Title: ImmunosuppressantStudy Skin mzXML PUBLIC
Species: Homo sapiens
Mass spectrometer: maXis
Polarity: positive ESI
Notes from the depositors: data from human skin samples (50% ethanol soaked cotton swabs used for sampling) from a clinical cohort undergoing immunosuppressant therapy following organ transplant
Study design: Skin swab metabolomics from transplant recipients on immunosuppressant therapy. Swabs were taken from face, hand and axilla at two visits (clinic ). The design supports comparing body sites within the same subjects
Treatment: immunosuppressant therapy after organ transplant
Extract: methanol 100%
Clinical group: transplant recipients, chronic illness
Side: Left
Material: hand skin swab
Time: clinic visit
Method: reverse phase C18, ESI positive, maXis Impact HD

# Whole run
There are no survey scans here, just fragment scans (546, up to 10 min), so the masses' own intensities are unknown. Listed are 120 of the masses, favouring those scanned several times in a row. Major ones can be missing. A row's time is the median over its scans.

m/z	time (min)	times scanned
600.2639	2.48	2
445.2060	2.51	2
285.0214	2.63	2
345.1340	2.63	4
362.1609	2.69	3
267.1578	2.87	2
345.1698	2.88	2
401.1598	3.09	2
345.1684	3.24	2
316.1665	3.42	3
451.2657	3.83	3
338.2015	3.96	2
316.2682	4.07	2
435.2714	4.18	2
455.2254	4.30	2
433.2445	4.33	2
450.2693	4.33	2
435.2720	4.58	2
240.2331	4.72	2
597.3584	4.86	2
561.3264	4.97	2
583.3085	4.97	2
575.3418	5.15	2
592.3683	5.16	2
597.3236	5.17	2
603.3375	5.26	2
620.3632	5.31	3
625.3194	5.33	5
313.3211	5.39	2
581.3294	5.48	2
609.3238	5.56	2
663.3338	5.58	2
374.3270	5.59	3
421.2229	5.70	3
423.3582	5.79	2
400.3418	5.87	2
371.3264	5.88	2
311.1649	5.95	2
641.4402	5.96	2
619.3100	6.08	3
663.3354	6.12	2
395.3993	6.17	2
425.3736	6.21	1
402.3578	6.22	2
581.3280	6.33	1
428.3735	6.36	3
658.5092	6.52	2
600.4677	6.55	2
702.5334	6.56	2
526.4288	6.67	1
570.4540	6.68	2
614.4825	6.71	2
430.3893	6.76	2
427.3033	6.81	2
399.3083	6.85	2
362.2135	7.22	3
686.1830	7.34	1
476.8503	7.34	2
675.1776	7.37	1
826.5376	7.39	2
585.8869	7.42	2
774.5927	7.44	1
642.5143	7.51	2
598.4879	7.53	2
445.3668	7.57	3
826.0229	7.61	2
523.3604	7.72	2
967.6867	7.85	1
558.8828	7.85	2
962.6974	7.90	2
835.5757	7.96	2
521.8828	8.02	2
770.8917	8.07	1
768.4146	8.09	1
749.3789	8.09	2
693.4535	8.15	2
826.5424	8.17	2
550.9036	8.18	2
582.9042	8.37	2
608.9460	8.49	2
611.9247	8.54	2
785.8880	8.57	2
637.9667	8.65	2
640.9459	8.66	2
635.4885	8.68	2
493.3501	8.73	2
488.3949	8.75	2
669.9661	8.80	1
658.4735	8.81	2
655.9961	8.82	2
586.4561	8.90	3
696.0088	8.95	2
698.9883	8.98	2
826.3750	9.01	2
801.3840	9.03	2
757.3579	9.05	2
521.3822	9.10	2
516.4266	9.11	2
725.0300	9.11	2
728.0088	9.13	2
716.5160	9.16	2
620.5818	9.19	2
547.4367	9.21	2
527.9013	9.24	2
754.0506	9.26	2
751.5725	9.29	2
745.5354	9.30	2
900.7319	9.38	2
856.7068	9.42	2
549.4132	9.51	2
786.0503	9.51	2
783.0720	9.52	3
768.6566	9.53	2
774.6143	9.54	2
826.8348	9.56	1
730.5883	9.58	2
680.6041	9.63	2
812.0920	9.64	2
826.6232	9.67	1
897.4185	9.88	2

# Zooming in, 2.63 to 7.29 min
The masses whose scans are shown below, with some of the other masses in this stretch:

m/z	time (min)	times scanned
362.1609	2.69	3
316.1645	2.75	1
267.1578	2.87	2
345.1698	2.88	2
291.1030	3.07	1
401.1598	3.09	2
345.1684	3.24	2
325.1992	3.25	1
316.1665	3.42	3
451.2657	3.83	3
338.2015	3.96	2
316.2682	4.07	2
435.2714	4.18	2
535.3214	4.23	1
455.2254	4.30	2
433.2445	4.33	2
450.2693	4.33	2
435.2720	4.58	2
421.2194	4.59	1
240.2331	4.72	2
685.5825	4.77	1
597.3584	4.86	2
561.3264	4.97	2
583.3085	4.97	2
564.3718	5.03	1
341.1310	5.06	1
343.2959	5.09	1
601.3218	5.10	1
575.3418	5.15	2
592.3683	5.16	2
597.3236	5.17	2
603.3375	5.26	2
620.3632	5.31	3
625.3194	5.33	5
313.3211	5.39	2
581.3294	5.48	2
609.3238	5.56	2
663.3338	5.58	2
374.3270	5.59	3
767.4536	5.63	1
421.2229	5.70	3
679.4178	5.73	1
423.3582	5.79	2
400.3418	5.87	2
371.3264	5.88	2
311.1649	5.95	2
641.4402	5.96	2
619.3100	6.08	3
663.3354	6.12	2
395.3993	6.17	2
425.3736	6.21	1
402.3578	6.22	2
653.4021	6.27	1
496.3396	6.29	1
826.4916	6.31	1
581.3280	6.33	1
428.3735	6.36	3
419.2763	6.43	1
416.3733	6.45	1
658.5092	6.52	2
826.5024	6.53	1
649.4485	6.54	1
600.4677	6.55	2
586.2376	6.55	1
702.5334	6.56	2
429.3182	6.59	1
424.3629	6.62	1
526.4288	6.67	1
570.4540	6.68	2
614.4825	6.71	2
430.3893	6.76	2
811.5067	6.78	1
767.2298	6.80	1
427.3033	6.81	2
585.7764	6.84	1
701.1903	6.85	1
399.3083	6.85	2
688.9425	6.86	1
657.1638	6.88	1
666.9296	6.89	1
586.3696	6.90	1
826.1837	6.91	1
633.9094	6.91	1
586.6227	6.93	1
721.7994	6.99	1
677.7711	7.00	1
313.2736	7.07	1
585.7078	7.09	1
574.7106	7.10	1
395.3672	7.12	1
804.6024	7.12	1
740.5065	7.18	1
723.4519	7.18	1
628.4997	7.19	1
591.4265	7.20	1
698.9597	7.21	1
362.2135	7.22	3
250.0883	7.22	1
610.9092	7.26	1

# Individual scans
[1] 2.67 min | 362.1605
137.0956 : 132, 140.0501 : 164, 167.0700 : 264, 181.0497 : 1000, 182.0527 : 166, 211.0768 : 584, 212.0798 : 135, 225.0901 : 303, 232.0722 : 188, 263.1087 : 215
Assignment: Ion formula probably C19H24NO6+. Confidence 0.56.
Peaks:
232.0722 C13H12O4+•
225.0901 C15H13O2+
211.0768 C14H11O2+
181.0497 C9H9O4+
167.0700 C9H11O3+
140.0501 C10H6N+
137.0956 C9H13O+

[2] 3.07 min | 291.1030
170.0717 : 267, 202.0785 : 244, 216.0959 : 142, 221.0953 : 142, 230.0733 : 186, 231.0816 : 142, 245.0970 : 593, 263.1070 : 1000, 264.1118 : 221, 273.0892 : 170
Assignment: Mass differences fit CO to 263.1070, CH2O2 to 245.0970, C2H4O2 to 231.0816. No confident formula. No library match.

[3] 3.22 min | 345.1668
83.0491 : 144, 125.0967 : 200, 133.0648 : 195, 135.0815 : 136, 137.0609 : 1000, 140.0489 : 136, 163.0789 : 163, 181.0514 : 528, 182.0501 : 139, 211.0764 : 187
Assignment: Small ions: 135.0815 C9H11O+, 125.0967 C8H13O+. No confident formula. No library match.

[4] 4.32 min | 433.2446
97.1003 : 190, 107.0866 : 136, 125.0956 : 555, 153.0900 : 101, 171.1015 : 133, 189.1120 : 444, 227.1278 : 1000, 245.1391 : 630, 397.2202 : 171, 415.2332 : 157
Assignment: Ion formula probably C21H37O9+.
Peaks:
415.2332 C21H35O8+
397.2202 C21H33O7+
245.1391 C12H21O5+
227.1278 C12H19O4+
189.1120 C9H17O4+
171.1015 C9H15O3+
153.0900 C9H13O2+
125.0956 C8H13O+
107.0866 C8H11+
97.1003 C7H13+

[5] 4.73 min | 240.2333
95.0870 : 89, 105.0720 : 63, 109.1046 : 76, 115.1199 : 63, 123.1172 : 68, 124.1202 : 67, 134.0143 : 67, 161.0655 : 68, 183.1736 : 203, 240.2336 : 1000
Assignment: Composition C15H30NO+; not identified further. This scan alone may not settle the call.

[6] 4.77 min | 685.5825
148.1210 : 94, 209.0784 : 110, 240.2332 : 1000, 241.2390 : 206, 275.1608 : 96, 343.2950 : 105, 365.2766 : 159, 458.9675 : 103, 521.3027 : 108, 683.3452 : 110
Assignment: Ion formula probably C38H77N4O6+. Another ion of the same compound would help confirm this. Confidence 0.51.
Peaks:
365.2766 C16H37N4O5+
343.2950 C19H39N2O3+
275.1608 C12H23N2O5+
240.2332 C15H30NO+
209.0784 C9H11N3O3+•

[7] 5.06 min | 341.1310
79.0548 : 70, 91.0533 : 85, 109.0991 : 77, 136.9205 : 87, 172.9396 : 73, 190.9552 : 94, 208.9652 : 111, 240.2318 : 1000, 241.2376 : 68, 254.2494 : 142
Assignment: Small ions: 79.0548 C6H7+. No confident formula. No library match.

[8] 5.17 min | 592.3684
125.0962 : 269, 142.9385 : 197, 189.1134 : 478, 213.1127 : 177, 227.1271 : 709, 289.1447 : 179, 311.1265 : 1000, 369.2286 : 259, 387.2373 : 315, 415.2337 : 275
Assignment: C29H54NO11+; most likely C29H50O11 as [M+NH4]+. No structure assigned. Confidence 0.93.
Peaks:
415.2337 C21H35O8+
387.2373 C20H35O7+
369.2286 C20H33O6+
311.1265 C19H19O4+
289.1447 C17H21O4+
227.1271 C12H19O4+
213.1127 C11H17O4+
189.1134 C9H17O4+
125.0962 C8H13O+

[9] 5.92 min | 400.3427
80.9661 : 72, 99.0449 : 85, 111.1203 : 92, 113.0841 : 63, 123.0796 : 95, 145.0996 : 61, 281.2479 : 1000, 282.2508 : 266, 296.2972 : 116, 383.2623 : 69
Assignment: Composition C23H46NO4+; not identified further. Confidence 0.95.
Peaks:
281.2479 C18H33O2+
123.0796 C8H11O+
99.0449 C5H7O2+
Ranked candidates:
2-[(3S)-3-acetyloxyhexadecanoyl]oxyethyl-trimethylazanium, CCCCCCCCCCCCCC(CC(=O)OCC[N+](C)(C)C)OC(C)=O as [M]+: 0.39
CCCCCCC=CCCCCCCCC(=O)OCC[N+](C)(CCO)CCO as [M]+: 0.09
oxolan-2-ylmethyl (Z,12R)-12-hydroxyoctadec-9-enoate, CCCCCCC(O)CC=CCCCCCCCC(=O)OCC1CCCO1 as [M+NH4]+: 0.04
2-(12-acetyloxyhexadecanoyloxy)ethyl-trimethylazanium, CCCCC(CCCCCCCCCCC(=O)OCC[N+](C)(C)C)OC(C)=O as [M]+: 0.03
none of these: 0.45

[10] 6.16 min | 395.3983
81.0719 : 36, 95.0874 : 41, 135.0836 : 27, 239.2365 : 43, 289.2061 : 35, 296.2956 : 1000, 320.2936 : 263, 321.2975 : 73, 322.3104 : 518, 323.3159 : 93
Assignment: Candidate ion formulas, none certain: C25H51N2O+, score 0.17. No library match.

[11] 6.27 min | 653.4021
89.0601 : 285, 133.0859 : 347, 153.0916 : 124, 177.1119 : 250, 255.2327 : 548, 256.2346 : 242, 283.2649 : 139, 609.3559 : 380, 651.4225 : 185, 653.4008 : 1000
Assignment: Small ions: 89.0601 C4H9O2+. No confident formula. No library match.

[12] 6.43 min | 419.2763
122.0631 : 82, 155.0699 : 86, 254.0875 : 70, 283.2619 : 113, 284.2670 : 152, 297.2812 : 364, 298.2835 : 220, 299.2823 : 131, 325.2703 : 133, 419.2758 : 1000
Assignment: Ion formula probably C23H40NaO5+. Another ion of the same compound would help confirm this.

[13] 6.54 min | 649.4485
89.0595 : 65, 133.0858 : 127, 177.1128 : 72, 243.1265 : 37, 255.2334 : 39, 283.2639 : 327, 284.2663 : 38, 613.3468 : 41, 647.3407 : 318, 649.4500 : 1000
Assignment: Small ions: 89.0595 C4H9O2+. No confident formula. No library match.

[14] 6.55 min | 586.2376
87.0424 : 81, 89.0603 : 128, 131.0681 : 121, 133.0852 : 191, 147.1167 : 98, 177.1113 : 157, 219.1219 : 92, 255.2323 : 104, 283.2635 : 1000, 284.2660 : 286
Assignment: Small ions: 147.1167 C11H15+, 89.0603 C4H9O2+. No confident formula. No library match.

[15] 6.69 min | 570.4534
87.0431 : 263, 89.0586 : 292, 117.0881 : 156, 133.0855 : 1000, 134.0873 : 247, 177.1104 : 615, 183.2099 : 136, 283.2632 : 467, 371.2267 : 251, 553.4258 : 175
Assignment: C29H64NO9+; most likely C29H60O9 as [M+NH4]+. No structure assigned. This scan alone may not settle the call. Confidence 0.73.
Peaks:
371.2267 C16H35O9+
183.2099 C13H27+
87.0431 C4H7O2+
Ranked candidates for C29H60O9 [M+NH4]+:
CCCCCCCCCCCCCOCCOCCOCCOCCOCCOCCOCCOCCO: 0.31
CC(C)CCCCCCCCCCOCCOCCOCCOCCOCCOCCOCCOCCO: 0.04
CCCCCCCCOCCOCCOCCOCCOCCOCCOCCOCCOCCCCC: 0.03
CCCCCCCOCCOCCOCCOCCOCCOCCOCCOCCOCCCCCC: 0.03
none of these: 0.59

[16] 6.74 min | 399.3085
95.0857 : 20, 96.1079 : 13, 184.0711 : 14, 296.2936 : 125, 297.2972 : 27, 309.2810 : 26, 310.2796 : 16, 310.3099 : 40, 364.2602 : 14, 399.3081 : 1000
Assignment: Small ions: 95.0857 C7H11+. No confident formula. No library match.

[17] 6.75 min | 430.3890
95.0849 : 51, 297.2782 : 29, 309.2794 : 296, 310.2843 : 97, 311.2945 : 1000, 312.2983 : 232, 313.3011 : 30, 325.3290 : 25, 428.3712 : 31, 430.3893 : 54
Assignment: [M]+ of C25H52NO4; a weak lead is bis(2-hydroxyethyl)-methyl-(2-octadecanoyloxyethyl)azanium, CCCCCCCCCCCCCCCCCC(=O)OCC[N+](C)(CCO)CCO or something close to it. This scan alone may not settle the call. Confidence 0.56.
Peaks:
430.3893 precursor
311.2945 C20H39O2+
95.0849 C7H11+

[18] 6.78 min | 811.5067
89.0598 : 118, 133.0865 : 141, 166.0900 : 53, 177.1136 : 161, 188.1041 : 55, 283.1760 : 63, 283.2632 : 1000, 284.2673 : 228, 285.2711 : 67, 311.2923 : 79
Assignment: Small ions: 89.0598 C4H9O2+. No confident formula. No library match.

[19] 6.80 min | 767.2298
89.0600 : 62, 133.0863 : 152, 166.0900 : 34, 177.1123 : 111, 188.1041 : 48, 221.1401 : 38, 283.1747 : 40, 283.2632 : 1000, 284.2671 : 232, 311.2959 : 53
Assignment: Small ions: 89.0600 C4H9O2+. No confident formula. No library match.

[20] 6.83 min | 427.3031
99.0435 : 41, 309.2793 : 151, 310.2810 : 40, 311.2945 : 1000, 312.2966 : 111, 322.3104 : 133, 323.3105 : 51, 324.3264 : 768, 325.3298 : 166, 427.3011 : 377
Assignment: Composition C22H44NaO6+; not identified further. Another ion of the same compound would help confirm this.

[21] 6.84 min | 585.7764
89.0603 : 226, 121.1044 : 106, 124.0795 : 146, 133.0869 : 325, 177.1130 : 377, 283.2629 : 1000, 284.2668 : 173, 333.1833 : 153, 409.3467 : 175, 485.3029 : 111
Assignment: Small ions: 89.0603 C4H9O2+. No confident formula. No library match.

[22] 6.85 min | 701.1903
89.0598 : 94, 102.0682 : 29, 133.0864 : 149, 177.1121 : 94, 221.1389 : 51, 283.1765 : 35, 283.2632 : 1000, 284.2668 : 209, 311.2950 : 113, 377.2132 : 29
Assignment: Small ions: 89.0598 C4H9O2+. No confident formula. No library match.

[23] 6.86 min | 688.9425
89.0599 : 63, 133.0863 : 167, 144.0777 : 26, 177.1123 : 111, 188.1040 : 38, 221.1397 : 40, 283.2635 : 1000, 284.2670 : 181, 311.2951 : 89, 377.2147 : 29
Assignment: Small ions: 89.0599 C4H9O2+. No confident formula. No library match.

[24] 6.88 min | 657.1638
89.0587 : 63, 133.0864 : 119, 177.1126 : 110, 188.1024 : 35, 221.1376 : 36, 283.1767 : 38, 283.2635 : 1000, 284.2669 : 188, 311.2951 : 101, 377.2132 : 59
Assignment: Small ions: 89.0587 C4H9O2+. No confident formula. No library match.

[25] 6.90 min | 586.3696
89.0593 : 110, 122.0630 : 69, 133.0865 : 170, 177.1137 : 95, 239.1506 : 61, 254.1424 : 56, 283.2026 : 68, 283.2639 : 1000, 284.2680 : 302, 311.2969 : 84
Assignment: Small ions: 89.0593 C4H9O2+. No confident formula. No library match.

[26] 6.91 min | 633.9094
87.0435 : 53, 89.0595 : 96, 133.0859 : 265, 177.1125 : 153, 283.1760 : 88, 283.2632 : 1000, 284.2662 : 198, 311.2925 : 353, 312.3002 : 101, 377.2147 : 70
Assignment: Small ions: 89.0595 C4H9O2+, 87.0435 C4H7O2+. No confident formula. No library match.

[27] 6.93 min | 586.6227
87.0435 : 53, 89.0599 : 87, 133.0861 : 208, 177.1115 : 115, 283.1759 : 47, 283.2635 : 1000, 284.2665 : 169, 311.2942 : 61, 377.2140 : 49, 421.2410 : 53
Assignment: Small ions: 89.0599 C4H9O2+, 87.0435 C4H7O2+. No confident formula. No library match.

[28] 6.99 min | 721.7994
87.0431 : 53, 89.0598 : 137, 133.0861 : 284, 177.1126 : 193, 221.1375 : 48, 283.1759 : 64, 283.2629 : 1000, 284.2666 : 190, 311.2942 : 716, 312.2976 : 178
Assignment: Small ions: 89.0598 C4H9O2+, 87.0431 C4H7O2+. No confident formula. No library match.

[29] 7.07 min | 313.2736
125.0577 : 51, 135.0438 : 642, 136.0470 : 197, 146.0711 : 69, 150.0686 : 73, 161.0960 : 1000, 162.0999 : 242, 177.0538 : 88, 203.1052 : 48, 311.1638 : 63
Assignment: Ion formula probably C19H37O3+. This scan alone may not settle the call.

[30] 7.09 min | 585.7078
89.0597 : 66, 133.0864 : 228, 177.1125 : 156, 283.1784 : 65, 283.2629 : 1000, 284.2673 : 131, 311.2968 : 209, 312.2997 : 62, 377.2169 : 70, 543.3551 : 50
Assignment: Small ions: 89.0597 C4H9O2+. No confident formula. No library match.

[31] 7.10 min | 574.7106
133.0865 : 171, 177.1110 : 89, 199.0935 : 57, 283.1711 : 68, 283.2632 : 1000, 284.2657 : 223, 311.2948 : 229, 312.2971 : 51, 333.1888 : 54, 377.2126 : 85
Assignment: No confident formula. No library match.

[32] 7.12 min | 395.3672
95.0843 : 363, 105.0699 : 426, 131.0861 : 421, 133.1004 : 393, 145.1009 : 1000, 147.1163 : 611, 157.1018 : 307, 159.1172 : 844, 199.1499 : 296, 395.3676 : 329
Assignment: Ion formula probably C29H47+. Confidence 0.88.
Peaks:
395.3676 precursor
159.1172 C12H15+
157.1018 C12H13+
147.1163 C11H15+
145.1009 C11H13+
131.0861 C10H11+
105.0699 C8H9+
Ranked candidates:
Ikshusterol, CCC(CCC(C)C1CCC2C3C(O)C=C4CC(O)CCC4(C)C3CCC12C)C(C)C as [M+H-2H2O]+: 0.19
Stigmast-4-ene-3,6-diol, CCC(CCC(C)C1CCC2C3CC(O)C4=CC(O)CCC4(C)C3CCC12C)C(C)C as [M+H-2H2O]+: 0.04
CCC(CCC(C)C1CCC2C3C=CC4=CC=CCC4(C)C3CCC12C)C(C)C as [M+H]+: 0.04
none of these: 0.73

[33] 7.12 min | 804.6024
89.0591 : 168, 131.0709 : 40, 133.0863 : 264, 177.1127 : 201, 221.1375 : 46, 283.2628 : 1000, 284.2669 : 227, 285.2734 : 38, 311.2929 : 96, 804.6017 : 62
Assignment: C40H86NO14+; most likely C40H82O14 as [M+NH4]+. No structure assigned. This scan alone may not settle the call. Confidence 0.72.
Peaks:
804.6017 precursor
311.2929 C20H39O2+
221.1375 C10H21O5+
131.0709 C6H11O3+
89.0591 C4H9O2+
Ranked candidates for C40H82O14 [M+NH4]+:
CCCCCCCCCCCCCCOCCOCCOCCOCCOCCOCCOCCOCCOCCOCCOCCOCCOCCO: 0.29
none of these: 0.71

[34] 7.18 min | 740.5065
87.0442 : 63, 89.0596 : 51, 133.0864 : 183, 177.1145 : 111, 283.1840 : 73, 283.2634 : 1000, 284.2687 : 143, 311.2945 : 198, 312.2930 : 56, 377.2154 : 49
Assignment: Small ions: 89.0596 C4H9O2+, 87.0442 C4H7O2+. No confident formula. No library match.

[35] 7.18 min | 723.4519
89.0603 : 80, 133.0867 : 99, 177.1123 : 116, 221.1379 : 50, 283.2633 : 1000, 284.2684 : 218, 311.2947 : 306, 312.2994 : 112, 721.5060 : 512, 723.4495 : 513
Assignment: Small ions: 89.0603 C4H9O2+. No confident formula. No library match.

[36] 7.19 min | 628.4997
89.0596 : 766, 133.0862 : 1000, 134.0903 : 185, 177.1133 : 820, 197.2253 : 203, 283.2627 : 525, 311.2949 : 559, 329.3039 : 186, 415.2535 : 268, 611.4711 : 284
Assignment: C32H70NO10+; most likely C32H66O10 as [M+NH4]+. No structure assigned. Confidence 0.94. Class: Organooxygen compounds.
Peaks:
611.4711 C32H67O10+
415.2535 C18H39O10+
329.3039 C20H41O3+
311.2949 C20H39O2+
197.2253 C14H29+
89.0596 C4H9O2+

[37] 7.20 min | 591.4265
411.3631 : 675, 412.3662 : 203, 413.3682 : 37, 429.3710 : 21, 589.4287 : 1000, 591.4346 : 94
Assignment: C35H59O7+; most likely C35H58O7 as [M+H]+. No structure assigned.

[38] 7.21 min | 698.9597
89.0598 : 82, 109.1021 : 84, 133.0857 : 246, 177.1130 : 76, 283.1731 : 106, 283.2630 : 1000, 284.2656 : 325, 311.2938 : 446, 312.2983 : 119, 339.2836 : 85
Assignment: Small ions: 109.1021 C8H13+, 89.0598 C4H9O2+. No confident formula. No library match.

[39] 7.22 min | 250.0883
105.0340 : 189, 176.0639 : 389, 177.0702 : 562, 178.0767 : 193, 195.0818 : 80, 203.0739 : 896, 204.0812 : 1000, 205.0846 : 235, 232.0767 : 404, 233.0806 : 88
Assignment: Mass differences fit H2O to 232.0767. No confident formula. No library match.

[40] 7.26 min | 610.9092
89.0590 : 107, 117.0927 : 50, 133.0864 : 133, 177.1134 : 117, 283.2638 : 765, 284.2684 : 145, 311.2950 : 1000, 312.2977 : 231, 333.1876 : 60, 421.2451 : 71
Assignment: Small ions: 89.0590 C4H9O2+. No confident formula. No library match.

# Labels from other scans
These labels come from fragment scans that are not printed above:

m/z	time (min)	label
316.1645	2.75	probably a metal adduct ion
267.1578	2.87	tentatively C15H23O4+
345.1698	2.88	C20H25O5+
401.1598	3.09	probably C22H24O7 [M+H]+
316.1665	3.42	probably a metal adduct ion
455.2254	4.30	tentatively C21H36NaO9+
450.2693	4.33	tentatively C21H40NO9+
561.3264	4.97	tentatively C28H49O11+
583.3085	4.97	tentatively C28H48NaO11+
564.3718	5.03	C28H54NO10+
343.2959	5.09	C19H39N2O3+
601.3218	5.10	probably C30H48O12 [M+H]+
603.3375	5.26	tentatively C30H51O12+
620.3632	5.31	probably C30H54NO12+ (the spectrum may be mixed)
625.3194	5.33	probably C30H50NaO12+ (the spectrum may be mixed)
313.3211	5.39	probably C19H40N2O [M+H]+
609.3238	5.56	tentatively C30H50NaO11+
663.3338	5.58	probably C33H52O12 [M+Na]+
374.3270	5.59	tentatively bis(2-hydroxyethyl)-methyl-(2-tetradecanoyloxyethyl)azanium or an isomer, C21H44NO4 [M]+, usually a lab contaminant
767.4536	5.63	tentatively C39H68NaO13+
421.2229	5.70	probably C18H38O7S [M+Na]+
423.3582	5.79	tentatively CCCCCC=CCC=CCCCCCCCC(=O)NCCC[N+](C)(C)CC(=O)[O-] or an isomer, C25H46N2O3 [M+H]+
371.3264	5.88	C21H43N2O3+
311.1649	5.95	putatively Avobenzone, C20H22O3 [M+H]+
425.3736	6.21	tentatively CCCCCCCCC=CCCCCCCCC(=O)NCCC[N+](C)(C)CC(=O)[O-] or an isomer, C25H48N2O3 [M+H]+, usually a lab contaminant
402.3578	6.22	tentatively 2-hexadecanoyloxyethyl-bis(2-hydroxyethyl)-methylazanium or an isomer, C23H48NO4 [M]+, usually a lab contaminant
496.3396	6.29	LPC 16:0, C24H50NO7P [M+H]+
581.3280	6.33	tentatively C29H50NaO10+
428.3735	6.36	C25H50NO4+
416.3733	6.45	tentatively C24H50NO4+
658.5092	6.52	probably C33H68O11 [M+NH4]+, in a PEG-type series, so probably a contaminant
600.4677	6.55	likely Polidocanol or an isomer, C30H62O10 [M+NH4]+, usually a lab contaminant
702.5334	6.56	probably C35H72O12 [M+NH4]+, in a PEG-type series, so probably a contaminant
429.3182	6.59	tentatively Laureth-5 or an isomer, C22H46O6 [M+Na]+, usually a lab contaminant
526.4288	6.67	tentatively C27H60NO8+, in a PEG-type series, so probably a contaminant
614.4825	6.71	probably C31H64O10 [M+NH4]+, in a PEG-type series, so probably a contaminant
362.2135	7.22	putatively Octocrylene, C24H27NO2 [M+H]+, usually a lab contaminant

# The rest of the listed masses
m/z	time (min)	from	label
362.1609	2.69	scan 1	tentatively C19H24NO6+
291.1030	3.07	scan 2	unknown
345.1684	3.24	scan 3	unknown
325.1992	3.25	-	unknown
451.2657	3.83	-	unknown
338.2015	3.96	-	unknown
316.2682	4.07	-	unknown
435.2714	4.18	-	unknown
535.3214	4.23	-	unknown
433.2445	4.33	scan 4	tentatively C21H37O9+
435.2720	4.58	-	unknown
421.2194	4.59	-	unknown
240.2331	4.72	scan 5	probably C15H30NO+
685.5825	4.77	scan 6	tentatively C38H77N4O6+
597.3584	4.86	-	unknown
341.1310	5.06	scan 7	unknown
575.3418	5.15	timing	probably [M+H]+ of the molecule that gives 592.3683 (C29H50O11)
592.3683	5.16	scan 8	probably C29H50O11 [M+NH4]+
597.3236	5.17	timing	probably [M+Na]+ of the molecule that gives 592.3683 (C29H50O11)
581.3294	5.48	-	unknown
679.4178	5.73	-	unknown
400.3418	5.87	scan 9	C23H46NO4+
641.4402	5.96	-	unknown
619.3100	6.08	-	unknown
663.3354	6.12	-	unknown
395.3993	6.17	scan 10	unknown
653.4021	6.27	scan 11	unknown
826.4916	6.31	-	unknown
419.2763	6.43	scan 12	tentatively C23H40NaO5+
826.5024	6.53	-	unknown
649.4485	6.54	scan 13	unknown
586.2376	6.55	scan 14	unknown
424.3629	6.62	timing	probably [M+NH4]+ of the molecule that gives 429.3182 (tentatively Laureth-5 or an isomer), usually a lab contaminant
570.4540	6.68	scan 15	probably C29H60O9 [M+NH4]+, in a PEG-type series, so probably a contaminant
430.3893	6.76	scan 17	tentatively bis(2-hydroxyethyl)-methyl-(2-octadecanoyloxyethyl)azanium or an isomer, C25H52NO4 [M]+, usually a lab contaminant
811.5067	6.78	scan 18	unknown
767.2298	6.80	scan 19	unknown
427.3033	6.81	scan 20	probably C22H44NaO6+
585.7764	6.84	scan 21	unknown
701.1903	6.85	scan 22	unknown
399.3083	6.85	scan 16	unknown
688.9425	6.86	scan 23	unknown
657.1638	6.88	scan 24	unknown
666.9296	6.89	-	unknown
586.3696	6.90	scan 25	unknown
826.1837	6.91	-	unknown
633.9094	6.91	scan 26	unknown
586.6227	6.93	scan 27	unknown
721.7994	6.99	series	probably a PEG-type polymer or detergent, one of a series 44.026 Da apart in neutral mass
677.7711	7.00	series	probably a PEG-type polymer or detergent, one of a series 44.026 Da apart in neutral mass
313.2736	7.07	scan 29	tentatively C19H37O3+
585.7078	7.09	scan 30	unknown
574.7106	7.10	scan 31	unknown
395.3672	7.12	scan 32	tentatively C29H47+
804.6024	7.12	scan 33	probably C40H82O14 [M+NH4]+
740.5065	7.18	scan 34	unknown
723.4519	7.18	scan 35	unknown
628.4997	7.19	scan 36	probably C32H66O10 [M+NH4]+
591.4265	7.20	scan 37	probably C35H58O7 [M+H]+
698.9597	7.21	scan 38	unknown
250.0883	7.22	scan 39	unknown
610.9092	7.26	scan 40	unknown

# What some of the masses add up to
- At 5.16 min, 3 masses probably come from one molecule, C29H50O11: 592.3683 [M+NH4]+, 575.3418 [M+H]+ and 597.3236 [M+Na]+.
- At 6.59 min, 2 masses probably come from one molecule, tentatively Laureth-5 or an isomer (C22H46O6), usually a lab contaminant: 429.3182 [M+Na]+ and 424.3629 [M+NH4]+.